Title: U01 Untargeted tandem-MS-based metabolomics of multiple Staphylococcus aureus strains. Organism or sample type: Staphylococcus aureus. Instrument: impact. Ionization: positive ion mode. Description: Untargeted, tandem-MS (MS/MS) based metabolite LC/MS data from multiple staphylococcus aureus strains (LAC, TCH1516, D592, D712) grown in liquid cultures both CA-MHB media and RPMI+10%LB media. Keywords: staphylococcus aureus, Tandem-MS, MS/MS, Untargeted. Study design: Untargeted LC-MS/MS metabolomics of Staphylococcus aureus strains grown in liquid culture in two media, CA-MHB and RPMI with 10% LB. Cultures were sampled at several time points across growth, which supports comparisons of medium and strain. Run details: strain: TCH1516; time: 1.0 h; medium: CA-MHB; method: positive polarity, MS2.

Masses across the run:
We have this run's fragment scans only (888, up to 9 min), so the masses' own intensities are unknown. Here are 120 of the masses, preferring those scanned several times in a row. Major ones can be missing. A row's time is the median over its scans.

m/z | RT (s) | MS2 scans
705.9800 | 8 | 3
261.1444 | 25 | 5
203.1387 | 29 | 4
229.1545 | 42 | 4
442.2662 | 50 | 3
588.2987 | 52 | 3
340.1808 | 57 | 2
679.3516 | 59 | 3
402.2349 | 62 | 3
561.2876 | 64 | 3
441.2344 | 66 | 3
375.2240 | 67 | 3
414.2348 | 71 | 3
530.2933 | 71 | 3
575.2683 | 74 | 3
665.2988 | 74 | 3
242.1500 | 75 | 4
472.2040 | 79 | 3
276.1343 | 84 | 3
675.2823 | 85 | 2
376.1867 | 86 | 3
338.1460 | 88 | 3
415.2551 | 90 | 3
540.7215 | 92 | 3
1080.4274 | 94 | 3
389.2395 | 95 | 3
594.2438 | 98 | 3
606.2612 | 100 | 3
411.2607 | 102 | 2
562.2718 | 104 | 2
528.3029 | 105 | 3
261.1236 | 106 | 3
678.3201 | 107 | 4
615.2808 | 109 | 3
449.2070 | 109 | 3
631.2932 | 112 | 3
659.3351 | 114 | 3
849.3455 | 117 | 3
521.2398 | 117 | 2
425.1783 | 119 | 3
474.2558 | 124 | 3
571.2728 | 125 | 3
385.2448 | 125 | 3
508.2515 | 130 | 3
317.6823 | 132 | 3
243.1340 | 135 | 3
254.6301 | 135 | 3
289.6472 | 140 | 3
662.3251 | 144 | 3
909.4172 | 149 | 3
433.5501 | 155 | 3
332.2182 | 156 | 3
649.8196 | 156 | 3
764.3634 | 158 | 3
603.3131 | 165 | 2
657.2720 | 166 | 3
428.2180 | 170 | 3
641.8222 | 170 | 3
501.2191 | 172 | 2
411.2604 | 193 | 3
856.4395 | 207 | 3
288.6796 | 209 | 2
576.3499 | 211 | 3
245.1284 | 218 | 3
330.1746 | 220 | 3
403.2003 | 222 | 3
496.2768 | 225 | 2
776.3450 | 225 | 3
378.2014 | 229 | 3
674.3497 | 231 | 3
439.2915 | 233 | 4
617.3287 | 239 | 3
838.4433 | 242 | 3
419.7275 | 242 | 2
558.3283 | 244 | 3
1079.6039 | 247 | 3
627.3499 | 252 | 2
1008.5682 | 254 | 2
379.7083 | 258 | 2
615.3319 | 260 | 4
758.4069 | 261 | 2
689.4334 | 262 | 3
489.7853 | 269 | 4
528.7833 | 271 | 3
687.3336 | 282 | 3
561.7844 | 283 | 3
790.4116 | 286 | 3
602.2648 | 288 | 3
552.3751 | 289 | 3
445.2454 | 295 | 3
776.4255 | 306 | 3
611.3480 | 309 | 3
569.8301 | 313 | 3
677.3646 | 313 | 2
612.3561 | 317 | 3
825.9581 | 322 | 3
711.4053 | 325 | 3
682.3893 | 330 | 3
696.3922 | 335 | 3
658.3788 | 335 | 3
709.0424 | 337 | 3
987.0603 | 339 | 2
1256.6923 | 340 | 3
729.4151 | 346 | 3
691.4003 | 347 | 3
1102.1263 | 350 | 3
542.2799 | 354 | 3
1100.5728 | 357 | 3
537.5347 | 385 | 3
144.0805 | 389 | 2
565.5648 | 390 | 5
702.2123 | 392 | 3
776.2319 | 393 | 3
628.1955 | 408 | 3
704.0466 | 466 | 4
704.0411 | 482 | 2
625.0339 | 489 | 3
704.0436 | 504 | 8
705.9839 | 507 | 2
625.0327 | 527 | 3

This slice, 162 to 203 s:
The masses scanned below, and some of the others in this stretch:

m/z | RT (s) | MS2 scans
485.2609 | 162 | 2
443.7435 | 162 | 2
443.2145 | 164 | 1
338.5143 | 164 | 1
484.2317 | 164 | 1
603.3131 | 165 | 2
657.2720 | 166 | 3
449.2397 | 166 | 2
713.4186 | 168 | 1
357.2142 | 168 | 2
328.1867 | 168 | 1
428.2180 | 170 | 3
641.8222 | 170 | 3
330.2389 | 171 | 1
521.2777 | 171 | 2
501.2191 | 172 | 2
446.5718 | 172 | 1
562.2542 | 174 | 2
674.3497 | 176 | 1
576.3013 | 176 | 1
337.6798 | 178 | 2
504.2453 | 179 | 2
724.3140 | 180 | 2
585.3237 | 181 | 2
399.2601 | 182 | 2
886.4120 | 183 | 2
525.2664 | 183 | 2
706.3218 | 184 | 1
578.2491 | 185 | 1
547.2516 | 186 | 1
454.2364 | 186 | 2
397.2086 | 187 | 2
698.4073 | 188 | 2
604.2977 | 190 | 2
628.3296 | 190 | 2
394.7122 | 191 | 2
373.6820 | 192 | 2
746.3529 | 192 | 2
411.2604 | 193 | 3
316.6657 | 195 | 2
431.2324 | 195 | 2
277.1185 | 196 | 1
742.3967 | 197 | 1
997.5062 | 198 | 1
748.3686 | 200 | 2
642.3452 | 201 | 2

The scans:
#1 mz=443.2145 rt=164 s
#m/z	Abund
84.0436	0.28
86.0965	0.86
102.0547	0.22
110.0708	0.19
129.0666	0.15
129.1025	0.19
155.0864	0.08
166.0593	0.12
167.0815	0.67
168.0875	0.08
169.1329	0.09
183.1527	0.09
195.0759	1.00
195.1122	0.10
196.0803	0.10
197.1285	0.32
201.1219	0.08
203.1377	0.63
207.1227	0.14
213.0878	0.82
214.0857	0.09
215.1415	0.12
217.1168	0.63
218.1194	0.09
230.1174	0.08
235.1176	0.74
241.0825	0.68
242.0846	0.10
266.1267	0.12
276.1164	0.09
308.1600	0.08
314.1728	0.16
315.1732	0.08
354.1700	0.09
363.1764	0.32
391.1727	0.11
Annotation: Best ion formula, uncertain: C19H31N4O8+.
Assigned peaks:
84.0436: C4H6NO+
86.0965: C5H12N+
102.0547: C4H8NO2+
110.0708: C5H8N3+
129.0666: C5H9N2O2+
129.1025: C6H13N2O+
155.0864: C12H11+
166.0593: C7H8N3O2+
167.0815: C8H11N2O2+
169.1329: C9H17N2O+
195.0759: C9H11N2O3+
195.1122: C10H15N2O2+
197.1285: C10H17N2O2+
201.1219: C9H17N2O3+
203.1377: C9H19N2O3+
213.0878: C9H13N2O4+
214.0857: C13H12NO2+
215.1415: C15H19O+
217.1168: C9H17N2O4+
230.1174: C14H16NO2+
241.0825: C10H13N2O5+
266.1267: C16H16N3O+
276.1164: C10H18N3O6+
308.1600: C15H22N3O4+
315.1732: C11H27N2O8+
363.1764: C15H27N2O8+ (C4H4N2 lost)

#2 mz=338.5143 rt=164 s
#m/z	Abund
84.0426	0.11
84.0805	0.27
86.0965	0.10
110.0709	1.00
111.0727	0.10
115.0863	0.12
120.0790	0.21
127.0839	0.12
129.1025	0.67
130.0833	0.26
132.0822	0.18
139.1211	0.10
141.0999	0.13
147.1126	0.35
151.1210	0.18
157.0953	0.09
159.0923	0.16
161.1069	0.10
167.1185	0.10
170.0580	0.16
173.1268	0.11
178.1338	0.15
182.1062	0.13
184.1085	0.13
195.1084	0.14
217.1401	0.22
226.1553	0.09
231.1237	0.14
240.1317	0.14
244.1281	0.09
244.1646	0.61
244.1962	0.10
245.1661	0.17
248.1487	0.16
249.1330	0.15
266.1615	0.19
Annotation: Small ions: 115.0863 C5H11N2O+, 86.0965 C5H12N+, 84.0805 C5H10N+. Possible markers: 84.0805 (lysine or pipecolate immonium). No formula scored well. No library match.

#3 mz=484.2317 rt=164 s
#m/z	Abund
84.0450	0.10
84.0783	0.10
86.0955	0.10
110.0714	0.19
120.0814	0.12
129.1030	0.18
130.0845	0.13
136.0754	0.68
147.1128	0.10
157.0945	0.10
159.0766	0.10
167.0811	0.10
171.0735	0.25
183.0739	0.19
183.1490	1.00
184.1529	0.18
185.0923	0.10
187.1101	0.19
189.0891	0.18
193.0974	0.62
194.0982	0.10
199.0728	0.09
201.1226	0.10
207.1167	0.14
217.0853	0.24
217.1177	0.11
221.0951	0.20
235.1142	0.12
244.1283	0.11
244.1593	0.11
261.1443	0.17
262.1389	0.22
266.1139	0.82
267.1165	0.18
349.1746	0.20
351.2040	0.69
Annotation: Small ions: 129.1030 C6H13N2O+, 120.0814 C8H10N+, 86.0955 C5H12N+, 84.0450 C4H6NO+. No formula scored well. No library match.

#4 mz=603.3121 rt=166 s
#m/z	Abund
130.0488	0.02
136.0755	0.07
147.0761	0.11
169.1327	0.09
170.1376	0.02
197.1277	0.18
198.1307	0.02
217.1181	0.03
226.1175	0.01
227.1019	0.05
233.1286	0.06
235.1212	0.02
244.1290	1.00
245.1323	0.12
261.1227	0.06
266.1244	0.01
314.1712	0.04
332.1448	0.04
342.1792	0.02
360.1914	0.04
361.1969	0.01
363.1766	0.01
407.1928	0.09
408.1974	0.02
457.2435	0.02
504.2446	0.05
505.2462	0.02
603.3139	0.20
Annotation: [M+H]+ of C29H42N6O8; probably CC(C)C(N)C(=O)N1CCCC1C(=O)NC(Cc1ccc(O)cc1)C(=O)N1CCCC1C(=O)NC(CCC(N)=O)C(=O)O or a near isomer. Class: Polypeptides.
Assigned peaks:
136.0755: C8H10NO+
147.0761: C5H11N2O3+
169.1327: C9H17N2O+
197.1277: C10H17N2O2+
233.1286: C13H17N2O2+
244.1290: C10H18N3O4+
261.1227: C14H17N2O3+
360.1914: C19H26N3O4+
504.2446: C24H34N5O7+ (C5H9NO lost)
603.3139: C29H43N6O8+ (precursor)

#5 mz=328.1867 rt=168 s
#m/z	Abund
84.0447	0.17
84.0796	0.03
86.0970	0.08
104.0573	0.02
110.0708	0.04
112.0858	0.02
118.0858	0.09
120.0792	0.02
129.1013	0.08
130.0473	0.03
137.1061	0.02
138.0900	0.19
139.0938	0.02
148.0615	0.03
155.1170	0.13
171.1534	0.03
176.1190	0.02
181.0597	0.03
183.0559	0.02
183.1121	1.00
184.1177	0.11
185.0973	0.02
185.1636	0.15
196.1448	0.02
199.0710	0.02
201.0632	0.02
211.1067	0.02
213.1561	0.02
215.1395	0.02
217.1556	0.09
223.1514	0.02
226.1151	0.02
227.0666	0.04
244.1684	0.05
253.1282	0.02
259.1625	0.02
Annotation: Best ion formula, uncertain: C15H26N3O5+.
Assigned peaks:
84.0447: C4H6NO+
86.0970: C5H12N+
118.0858: C5H12NO2+
129.1013: C6H13N2O+
138.0900: C8H12NO+
155.1170: C8H15N2O+
183.1121: C9H15N2O2+
185.1636: C10H21N2O+
217.1556: C10H21N2O3+
227.0666: C9H11N2O5+

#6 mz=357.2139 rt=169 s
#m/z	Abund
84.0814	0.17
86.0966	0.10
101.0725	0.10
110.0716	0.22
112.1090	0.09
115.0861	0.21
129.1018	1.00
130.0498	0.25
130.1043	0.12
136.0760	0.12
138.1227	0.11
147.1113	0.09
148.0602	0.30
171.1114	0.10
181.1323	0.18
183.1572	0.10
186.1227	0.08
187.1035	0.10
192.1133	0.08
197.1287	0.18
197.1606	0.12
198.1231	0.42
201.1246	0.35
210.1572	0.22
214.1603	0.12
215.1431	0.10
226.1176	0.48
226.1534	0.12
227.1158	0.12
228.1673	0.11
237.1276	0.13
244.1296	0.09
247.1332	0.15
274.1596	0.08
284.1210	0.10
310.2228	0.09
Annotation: Ion C16H29N4O5+, likely [M+H]+ of C16H28N4O5; structure open. This scan alone may not settle the call.
Candidates for C16H28N4O5 [M+H]+, with the chance of each:
Pro-Gln-Ile, CCC(C)C(NC(=O)C(CCC(N)=O)NC(=O)C1CCCN1)C(=O)O: 0.14
not listed: 0.86
Assigned peaks:
84.0814: C5H10N+
86.0966: C5H12N+
110.0716: C5H8N3+
115.0861: C5H11N2O+
129.1018: C6H13N2O+
130.0498: C5H8NO3+
136.0760: C8H10NO+
147.1113: C6H15N2O2+
148.0602: C5H10NO4+
171.1114: C8H15N2O2+
181.1323: C10H17N2O+
186.1227: C8H16N3O2+
192.1133: C10H14N3O+
197.1287: C10H17N2O2+
198.1231: C9H16N3O2+
201.1246: C9H17N2O3+
214.1603: C15H20N+
226.1176: C10H16N3O3+
226.1534: C11H20N3O2+
227.1158: C14H15N2O+
244.1296: C10H18N3O4+
284.1210: C12H18N3O5+ (C4H11N lost)

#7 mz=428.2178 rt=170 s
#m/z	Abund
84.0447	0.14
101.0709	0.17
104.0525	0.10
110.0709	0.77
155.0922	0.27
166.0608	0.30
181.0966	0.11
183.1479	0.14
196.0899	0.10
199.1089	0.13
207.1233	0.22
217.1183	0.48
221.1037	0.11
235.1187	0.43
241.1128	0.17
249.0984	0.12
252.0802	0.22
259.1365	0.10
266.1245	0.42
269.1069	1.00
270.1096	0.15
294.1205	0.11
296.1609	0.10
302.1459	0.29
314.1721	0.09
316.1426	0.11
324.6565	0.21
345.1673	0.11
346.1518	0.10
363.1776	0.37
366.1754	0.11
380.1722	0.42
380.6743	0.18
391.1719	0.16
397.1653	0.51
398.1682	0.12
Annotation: Small ions: 101.0709 C4H9N2O+, 84.0447 C4H6NO+. No formula scored well. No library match.

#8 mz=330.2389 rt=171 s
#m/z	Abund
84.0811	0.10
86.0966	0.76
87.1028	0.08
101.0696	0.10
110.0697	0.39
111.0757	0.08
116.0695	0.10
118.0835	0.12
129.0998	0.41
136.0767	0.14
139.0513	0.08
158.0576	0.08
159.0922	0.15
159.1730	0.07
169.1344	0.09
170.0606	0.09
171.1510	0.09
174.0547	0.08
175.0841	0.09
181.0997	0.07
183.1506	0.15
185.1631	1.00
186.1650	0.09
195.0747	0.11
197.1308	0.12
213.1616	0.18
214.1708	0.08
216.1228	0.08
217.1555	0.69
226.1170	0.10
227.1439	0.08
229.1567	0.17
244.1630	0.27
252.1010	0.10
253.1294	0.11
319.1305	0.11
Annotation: Best ion formula, uncertain: C16H32N3O4+.
Candidates for C16H31N3O4 [M+H]+, with the chance of each:
Ile-Val-Val, CCC(C)C(N)C(=O)NC(C(=O)NC(C(=O)O)C(C)C)C(C)C: 0.18
Leu-Val-Val, CC(C)CC(N)C(=O)NC(C(=O)NC(C(=O)O)C(C)C)C(C)C: 0.12
not listed: 0.70
Assigned peaks:
84.0811: C5H10N+
86.0966: C5H12N+
101.0696: C4H9N2O+
110.0697: C5H8N3+
116.0695: C5H10NO2+
136.0767: C8H10NO+
139.0513: C6H7N2O2+
159.0922: C10H11N2+
159.1730: C10H23O+
169.1344: C9H17N2O+
170.0606: C11H8NO+
174.0547: C10H8NO2+
181.0997: C14H13+
185.1631: C10H21N2O+
197.1308: C15H17+
216.1228: C10H18NO4+
217.1555: C10H21N2O3+
244.1630: C11H22N3O3+ (C5H10O lost)

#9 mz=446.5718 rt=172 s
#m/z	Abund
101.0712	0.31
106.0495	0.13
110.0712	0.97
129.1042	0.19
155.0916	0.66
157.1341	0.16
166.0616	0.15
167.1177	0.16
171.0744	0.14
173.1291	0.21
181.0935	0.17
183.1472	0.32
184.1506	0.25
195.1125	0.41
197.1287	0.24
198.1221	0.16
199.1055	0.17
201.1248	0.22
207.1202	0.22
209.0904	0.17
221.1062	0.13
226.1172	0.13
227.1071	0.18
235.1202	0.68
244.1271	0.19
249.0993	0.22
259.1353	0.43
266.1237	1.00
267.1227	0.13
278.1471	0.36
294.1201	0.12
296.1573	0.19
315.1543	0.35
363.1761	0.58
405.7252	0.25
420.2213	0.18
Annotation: Small ions: 157.1341 C8H17N2O+, 106.0495 C3H8NO3+, 101.0712 C4H9N2O+. No formula scored well. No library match.

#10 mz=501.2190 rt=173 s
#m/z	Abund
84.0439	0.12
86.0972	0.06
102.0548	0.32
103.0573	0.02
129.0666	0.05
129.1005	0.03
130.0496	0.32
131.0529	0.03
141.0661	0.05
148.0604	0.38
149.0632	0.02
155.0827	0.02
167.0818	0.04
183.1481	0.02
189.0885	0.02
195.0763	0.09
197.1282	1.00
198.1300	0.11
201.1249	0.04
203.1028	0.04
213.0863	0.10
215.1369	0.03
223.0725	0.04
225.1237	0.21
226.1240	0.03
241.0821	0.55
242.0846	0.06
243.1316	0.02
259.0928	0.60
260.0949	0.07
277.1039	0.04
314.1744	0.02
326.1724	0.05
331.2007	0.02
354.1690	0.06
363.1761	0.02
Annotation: Ion C21H33N4O10+, likely [M+H]+ of C21H32N4O10; structure open. Class: Polypeptides.
Candidates for C21H32N4O10 [M+H]+, with the chance of each:
CC(C)CC(NC(=O)C1CCC(=O)N1)C(=O)NC(CCC(=O)O)C(=O)NC(CCC(=O)O)C(=O)O (in silico): 0.08
CCC(C)C(NC(=O)C1CCC(=O)N1)C(=O)NC(CCC(=O)O)C(=O)NC(CCC(=O)O)C(=O)O (in silico): 0.07
not listed: 0.85
Assigned peaks:
84.0439: C4H6NO+
86.0972: C5H12N+
102.0548: C4H8NO2+
129.0666: C5H9N2O2+
130.0496: C5H8NO3+
141.0661: C6H9N2O2+
148.0604: C5H10NO4+
195.0763: C9H11N2O3+
197.1282: C10H17N2O2+
213.0863: C9H13N2O4+
225.1237: C11H17N2O3+
241.0821: C10H13N2O5+
259.0928: C10H15N2O6+

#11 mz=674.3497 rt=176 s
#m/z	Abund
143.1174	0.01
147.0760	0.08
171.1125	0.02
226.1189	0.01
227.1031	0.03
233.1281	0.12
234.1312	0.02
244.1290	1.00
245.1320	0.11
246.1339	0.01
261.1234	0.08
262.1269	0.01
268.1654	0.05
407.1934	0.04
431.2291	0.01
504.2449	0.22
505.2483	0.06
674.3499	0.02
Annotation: Tentatively CC(N)C(=O)NC(C(=O)N1CCCC1C(=O)NC(Cc1ccc(O)cc1)C(=O)N1CCCC1C(=O)NC(CCC(N)=O)C(=O)O)C(C)C or a related isomer (C32H47N7O9, [M+H]+).
Assigned peaks:
147.0760: C5H11N2O3+
233.1281: C13H17N2O2+
261.1234: C14H17N2O3+
268.1654: C13H22N3O3+
674.3499: C32H48N7O9+ (precursor)

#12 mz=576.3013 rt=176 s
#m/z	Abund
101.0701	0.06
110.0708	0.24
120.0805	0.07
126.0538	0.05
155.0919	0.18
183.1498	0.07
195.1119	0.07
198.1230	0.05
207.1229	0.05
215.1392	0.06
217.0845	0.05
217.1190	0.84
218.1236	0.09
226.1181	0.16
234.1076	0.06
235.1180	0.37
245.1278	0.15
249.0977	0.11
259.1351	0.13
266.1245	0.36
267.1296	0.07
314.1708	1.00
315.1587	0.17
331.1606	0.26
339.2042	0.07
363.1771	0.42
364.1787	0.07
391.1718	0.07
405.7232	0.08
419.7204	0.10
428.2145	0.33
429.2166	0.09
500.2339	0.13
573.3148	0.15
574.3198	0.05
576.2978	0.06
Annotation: Small ions: 120.0805 C8H10N+, 101.0701 C4H9N2O+. No formula scored well. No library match.

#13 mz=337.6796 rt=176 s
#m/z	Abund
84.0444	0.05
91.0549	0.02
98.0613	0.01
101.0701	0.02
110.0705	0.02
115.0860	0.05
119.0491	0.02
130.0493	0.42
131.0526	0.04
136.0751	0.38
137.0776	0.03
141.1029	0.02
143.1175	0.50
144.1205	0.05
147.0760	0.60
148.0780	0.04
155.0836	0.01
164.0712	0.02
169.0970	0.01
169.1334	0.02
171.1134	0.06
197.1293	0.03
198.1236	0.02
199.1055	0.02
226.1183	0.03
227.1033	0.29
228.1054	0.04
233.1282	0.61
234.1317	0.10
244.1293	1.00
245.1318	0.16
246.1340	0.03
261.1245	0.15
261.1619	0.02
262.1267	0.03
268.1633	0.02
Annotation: Small ions: 130.0493 C5H8NO3+, 115.0860 C5H11N2O+. No formula scored well. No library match.

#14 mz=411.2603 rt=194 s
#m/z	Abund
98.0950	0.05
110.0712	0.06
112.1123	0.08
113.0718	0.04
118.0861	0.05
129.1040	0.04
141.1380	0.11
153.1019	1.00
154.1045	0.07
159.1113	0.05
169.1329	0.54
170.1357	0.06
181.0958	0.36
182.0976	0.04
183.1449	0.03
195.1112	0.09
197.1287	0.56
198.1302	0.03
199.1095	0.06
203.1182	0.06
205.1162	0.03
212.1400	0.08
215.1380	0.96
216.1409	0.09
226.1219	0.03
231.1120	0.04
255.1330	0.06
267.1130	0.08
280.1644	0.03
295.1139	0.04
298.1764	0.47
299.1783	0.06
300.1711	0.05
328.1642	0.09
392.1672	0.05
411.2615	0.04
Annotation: Ion C20H35N4O5+, likely [M+H]+ of C20H34N4O5; structure open.
Assigned peaks:
98.0950: C6H12N+
110.0712: C5H8N3+
112.1123: C7H14N+
118.0861: C5H12NO2+
141.1380: C8H17N2+
153.1019: C8H13N2O+
159.1113: C7H15N2O2+
169.1329: C9H17N2O+
181.0958: C9H13N2O2+
195.1112: C10H15N2O2+
197.1287: C10H17N2O2+
203.1182: C12H15N2O+
215.1380: C10H19N2O3+
255.1330: C12H19N2O4+
298.1764: C14H24N3O4+
300.1711: C17H22N3O2+
411.2615: C20H35N4O5+ (precursor)

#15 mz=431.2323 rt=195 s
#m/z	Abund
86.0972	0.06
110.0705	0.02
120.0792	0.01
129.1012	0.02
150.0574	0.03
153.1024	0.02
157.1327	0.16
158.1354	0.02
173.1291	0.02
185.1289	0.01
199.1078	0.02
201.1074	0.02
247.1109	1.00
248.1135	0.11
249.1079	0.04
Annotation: Tentatively CCC(C)C(NC(=O)C(C)N)C(=O)N1CCCC1C(=O)NC(CCSC)C(=O)O or a related isomer (C19H34N4O5S, [M+H]+). Class: Polypeptides.
Candidates for C19H34N4O5S [M+H]+, with the chance of each:
CCC(C)C(NC(=O)C(C)N)C(=O)N1CCCC1C(=O)NC(CCSC)C(=O)O: 0.35
CSCCC(NC(=O)C1CCCN1C(=O)C(CC(C)C)NC(=O)C(C)N)C(=O)O: 0.18
not listed: 0.47
Assigned peaks:
86.0972: C5H12N+
157.1327: C8H17N2O+
247.1109: C10H19N2O3S+

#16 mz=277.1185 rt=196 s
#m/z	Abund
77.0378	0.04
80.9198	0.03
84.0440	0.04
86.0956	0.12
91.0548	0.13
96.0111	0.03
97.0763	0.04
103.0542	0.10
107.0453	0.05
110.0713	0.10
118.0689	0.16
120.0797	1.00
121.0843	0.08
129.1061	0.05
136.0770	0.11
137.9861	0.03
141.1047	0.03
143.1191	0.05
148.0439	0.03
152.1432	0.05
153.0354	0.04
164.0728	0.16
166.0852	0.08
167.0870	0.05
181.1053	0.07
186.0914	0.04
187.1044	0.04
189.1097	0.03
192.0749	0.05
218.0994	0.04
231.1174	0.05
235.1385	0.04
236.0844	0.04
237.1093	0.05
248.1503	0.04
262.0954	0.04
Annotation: Best ion formula, uncertain: C14H17N2O4+. Class: Carboxylic acids and derivatives.
Assigned peaks:
77.0378: C6H5+
84.0440: C4H6NO+
86.0956: C5H12N+
91.0548: C7H7+
103.0542: C8H7+
107.0453: C2H7N2O3+
120.0797: C8H10N+
166.0852: C9H12NO2+

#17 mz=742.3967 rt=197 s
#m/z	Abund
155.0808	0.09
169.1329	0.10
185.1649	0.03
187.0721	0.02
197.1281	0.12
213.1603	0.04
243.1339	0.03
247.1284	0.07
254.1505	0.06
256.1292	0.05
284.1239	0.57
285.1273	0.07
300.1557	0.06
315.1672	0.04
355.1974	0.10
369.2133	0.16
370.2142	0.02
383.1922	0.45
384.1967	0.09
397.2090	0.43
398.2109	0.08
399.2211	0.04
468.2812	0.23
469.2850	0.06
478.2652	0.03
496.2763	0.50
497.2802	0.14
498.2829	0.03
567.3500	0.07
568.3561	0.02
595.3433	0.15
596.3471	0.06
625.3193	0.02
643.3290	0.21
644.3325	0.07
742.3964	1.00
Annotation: Tentatively CCC(C)C(NC(=O)C(CCC(=O)O)NC(=O)CNC(=O)C1CCCN1C(=O)C(N)C(C)C)C(=O)NC(C(=O)NC(CCC(=O)O)C(=O)O)C(C)C or a related isomer (C33H55N7O12, [M+H]+).
Assigned peaks:
155.0808: C7H11N2O2+
169.1329: C9H17N2O+
185.1649: C10H21N2O+
197.1281: C10H17N2O2+
213.1603: C11H21N2O2+
254.1505: C12H20N3O3+
643.3290: C28H47N6O11+ (C5H9NO lost)
742.3964: C33H56N7O12+ (precursor)

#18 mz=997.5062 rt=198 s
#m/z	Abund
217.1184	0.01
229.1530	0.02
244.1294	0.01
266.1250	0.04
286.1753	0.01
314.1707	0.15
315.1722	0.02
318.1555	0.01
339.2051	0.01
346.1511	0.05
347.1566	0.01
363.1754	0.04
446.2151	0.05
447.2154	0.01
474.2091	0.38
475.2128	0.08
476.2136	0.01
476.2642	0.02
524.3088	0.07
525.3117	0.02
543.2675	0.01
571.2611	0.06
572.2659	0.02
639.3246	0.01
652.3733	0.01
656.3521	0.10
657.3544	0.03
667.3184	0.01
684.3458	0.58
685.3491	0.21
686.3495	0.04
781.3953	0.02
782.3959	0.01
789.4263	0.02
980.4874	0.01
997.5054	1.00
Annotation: Ion C46H69N12O13+, likely [M+H]+ of C46H68N12O13; structure open.
Candidates for C46H68N12O13 [M+H]+, with the chance of each:
CC(C)CC(NC(=O)C1CCCN1C(=O)C(CCC(N)=O)NC(=O)C(Cc1cnc[nH]1)NC(=O)C1CCCN1C(=O)C1CCC(=O)N1)C(=O)N1CCCC1C(=O)N1CCCC1C(=O)NC(C(=O)O)C(C)O (in silico): 0.08
CCC(C)C(NC(=O)C1CCCN1C(=O)C(CCC(N)=O)NC(=O)C(Cc1cnc[nH]1)NC(=O)C1CCCN1C(=O)C1CCC(=O)N1)C(=O)N1CCCC1C(=O)N1CCCC1C(=O)NC(C(=O)O)C(C)O (in silico): 0.03
not listed: 0.89

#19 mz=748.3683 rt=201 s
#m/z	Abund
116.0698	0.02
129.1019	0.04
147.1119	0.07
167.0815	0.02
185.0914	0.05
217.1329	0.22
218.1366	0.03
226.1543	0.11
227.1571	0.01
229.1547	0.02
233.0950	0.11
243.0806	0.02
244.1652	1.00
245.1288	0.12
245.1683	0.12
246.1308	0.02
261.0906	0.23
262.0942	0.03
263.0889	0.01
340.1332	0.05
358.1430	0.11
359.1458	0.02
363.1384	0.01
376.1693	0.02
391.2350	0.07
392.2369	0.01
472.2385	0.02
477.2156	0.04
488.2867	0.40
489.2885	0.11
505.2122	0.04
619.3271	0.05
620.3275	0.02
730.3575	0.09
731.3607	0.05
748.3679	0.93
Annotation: [M+H]+ of C35H53N7O9S; probably CSCCC(NC(=O)C(N)CCC(=O)O)C(=O)N1CCCC1C(=O)NC(Cc1ccccc1)C(=O)N1CCCC1C(=O)NC(CCCCN)C(=O)O or a near isomer. Class: Polypeptides.
Assigned peaks:
129.1019: C6H13N2O+
147.1119: C6H15N2O2+
185.0914: C8H13N2O3+
217.1329: C13H17N2O+
226.1543: C11H20N3O2+
244.1652: C11H22N3O3+
245.1288: C14H17N2O2+
619.3271: C30H47N6O6S+
730.3575: C35H52N7O8S+ (H2O lost)
748.3679: C35H54N7O9S+ (precursor)

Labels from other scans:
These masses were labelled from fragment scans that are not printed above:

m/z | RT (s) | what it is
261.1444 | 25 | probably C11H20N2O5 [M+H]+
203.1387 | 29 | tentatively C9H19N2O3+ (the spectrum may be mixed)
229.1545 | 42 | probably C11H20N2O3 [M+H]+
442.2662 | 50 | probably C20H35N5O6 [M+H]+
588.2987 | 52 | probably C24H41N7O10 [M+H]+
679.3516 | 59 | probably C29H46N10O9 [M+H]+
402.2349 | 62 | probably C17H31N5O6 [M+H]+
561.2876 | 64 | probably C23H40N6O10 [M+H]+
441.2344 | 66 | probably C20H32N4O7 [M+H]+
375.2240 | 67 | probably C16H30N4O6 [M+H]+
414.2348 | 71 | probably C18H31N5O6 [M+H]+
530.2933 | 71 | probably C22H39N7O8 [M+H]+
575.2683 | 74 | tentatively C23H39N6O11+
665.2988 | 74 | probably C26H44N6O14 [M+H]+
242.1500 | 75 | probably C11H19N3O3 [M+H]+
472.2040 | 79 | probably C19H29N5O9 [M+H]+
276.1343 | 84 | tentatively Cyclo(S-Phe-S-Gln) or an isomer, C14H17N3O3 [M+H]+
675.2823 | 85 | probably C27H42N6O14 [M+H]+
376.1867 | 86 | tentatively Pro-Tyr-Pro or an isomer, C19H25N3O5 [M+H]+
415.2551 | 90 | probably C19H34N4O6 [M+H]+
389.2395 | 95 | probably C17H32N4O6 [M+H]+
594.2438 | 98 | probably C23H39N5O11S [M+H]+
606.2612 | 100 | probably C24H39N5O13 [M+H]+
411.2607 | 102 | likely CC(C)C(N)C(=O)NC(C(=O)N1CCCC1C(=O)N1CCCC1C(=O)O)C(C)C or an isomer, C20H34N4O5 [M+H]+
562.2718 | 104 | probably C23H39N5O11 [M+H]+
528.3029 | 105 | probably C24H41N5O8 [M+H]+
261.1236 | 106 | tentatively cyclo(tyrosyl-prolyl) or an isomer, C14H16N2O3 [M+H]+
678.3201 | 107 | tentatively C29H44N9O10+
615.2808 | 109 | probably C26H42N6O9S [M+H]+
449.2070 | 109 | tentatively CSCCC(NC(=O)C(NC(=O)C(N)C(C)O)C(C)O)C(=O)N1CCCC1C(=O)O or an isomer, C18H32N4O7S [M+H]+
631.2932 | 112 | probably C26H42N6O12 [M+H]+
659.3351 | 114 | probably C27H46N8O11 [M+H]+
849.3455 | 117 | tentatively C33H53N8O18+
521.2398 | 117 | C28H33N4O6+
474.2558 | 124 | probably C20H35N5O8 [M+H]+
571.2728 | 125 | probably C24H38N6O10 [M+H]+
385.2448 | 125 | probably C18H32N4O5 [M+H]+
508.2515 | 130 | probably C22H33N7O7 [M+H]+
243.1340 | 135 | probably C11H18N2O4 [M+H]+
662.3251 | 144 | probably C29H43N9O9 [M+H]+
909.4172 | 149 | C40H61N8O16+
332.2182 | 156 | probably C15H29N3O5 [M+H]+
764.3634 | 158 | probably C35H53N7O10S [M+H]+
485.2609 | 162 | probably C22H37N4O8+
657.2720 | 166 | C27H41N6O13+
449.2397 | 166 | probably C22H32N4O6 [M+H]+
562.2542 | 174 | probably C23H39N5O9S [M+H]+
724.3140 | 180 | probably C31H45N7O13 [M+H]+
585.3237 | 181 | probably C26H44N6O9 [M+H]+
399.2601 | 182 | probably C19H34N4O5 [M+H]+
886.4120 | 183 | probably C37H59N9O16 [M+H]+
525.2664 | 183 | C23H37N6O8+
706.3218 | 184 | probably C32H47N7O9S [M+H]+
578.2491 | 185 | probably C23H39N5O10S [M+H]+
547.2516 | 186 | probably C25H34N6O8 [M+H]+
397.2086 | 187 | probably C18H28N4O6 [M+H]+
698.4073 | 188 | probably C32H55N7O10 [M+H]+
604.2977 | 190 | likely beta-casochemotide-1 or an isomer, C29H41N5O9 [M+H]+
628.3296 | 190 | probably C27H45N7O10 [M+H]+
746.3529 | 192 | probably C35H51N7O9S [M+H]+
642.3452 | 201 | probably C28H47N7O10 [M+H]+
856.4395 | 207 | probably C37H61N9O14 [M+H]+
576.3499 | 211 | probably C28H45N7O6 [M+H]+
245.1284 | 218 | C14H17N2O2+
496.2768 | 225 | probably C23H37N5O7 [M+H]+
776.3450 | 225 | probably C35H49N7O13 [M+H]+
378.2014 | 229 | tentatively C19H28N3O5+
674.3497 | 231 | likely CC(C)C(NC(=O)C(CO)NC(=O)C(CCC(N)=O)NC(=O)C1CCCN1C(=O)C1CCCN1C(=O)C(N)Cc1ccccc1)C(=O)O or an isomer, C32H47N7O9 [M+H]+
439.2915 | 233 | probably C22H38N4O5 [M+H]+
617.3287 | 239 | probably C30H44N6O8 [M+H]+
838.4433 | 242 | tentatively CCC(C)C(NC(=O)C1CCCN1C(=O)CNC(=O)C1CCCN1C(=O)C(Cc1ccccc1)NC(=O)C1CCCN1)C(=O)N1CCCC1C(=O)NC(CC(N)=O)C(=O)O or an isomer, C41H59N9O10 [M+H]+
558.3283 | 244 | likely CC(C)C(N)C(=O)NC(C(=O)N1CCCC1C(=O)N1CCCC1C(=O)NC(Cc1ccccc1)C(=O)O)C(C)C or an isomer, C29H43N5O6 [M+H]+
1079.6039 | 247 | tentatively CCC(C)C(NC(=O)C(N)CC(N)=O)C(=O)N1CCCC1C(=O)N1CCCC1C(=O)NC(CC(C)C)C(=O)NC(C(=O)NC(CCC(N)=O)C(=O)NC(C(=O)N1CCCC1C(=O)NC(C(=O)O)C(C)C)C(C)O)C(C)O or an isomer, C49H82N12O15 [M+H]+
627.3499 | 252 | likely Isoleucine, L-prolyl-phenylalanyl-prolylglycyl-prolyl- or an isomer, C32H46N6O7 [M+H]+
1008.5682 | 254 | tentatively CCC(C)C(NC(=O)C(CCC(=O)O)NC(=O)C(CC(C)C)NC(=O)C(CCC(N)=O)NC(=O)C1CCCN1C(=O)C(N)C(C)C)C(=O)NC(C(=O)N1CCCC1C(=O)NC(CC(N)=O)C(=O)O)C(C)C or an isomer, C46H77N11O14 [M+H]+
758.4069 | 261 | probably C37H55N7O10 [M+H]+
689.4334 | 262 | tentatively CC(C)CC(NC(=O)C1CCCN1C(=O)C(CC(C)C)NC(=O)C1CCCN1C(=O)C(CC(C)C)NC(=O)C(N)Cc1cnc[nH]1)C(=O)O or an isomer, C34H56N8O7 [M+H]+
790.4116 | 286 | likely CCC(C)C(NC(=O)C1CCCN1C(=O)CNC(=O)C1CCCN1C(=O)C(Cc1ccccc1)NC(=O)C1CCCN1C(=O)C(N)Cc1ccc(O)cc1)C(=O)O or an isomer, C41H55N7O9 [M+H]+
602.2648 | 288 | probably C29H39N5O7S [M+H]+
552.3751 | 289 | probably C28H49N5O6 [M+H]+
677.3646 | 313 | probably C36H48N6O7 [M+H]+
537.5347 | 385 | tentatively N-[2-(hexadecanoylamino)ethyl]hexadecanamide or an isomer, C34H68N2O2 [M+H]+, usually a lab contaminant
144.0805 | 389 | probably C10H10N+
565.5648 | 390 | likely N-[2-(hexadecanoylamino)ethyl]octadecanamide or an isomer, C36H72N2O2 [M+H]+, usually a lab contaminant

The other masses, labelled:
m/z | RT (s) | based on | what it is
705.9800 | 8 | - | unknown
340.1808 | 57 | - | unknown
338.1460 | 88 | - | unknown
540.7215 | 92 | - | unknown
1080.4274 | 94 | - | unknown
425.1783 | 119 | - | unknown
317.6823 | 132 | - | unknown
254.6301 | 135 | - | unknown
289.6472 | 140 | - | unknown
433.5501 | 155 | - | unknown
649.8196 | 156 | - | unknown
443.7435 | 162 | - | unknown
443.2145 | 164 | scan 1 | tentatively C19H31N4O8+
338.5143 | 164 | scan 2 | unknown
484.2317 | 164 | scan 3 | unknown
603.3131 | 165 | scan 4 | likely CC(C)C(N)C(=O)N1CCCC1C(=O)NC(Cc1ccc(O)cc1)C(=O)N1CCCC1C(=O)NC(CCC(N)=O)C(=O)O or an isomer, C29H42N6O8 [M+H]+
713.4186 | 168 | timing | probably [2M+H]+ of the molecule that gives 357.2142 (C16H28N4O5)
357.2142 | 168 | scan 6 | probably C16H28N4O5 [M+H]+
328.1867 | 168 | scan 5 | tentatively C15H26N3O5+
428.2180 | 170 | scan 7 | unknown
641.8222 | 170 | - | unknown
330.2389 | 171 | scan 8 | tentatively C16H32N3O4+
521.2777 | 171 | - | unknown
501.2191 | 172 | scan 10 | probably C21H32N4O10 [M+H]+
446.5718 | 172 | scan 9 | unknown
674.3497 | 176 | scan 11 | tentatively CC(N)C(=O)NC(C(=O)N1CCCC1C(=O)NC(Cc1ccc(O)cc1)C(=O)N1CCCC1C(=O)NC(CCC(N)=O)C(=O)O)C(C)C or an isomer, C32H47N7O9 [M+H]+
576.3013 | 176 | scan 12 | unknown
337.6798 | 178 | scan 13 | unknown
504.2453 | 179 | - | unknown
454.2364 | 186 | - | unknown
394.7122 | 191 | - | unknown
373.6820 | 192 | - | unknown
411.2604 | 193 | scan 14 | probably C20H34N4O5 [M+H]+
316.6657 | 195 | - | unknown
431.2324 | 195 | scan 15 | tentatively CCC(C)C(NC(=O)C(C)N)C(=O)N1CCCC1C(=O)NC(CCSC)C(=O)O or an isomer, C19H34N4O5S [M+H]+
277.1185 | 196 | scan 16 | tentatively C14H17N2O4+
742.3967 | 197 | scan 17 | tentatively CCC(C)C(NC(=O)C(CCC(=O)O)NC(=O)CNC(=O)C1CCCN1C(=O)C(N)C(C)C)C(=O)NC(C(=O)NC(CCC(=O)O)C(=O)O)C(C)C or an isomer, C33H55N7O12 [M+H]+
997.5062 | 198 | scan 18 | probably C46H68N12O13 [M+H]+
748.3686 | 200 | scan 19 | likely CSCCC(NC(=O)C(N)CCC(=O)O)C(=O)N1CCCC1C(=O)NC(Cc1ccccc1)C(=O)N1CCCC1C(=O)NC(CCCCN)C(=O)O or an isomer, C35H53N7O9S [M+H]+
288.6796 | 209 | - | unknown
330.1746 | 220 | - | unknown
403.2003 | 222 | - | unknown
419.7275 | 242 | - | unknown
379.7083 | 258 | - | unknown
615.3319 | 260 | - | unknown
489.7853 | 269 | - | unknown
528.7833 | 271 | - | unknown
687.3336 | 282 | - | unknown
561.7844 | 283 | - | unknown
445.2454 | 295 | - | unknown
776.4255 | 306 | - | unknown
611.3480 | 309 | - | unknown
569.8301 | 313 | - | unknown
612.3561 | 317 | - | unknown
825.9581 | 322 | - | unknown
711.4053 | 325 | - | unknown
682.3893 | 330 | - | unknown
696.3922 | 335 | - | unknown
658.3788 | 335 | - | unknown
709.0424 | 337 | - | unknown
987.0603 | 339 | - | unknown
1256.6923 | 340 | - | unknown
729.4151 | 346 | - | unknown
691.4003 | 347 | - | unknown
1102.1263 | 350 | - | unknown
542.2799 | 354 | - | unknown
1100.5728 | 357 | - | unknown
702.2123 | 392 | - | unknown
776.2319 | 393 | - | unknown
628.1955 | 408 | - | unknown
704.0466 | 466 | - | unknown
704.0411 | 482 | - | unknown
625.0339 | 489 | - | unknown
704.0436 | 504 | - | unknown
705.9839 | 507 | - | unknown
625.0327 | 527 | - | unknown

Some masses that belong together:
- At 168 s, 2 masses probably come from one molecule, C16H28N4O5: 357.2142 [M+H]+ and 713.4186 [2M+H]+.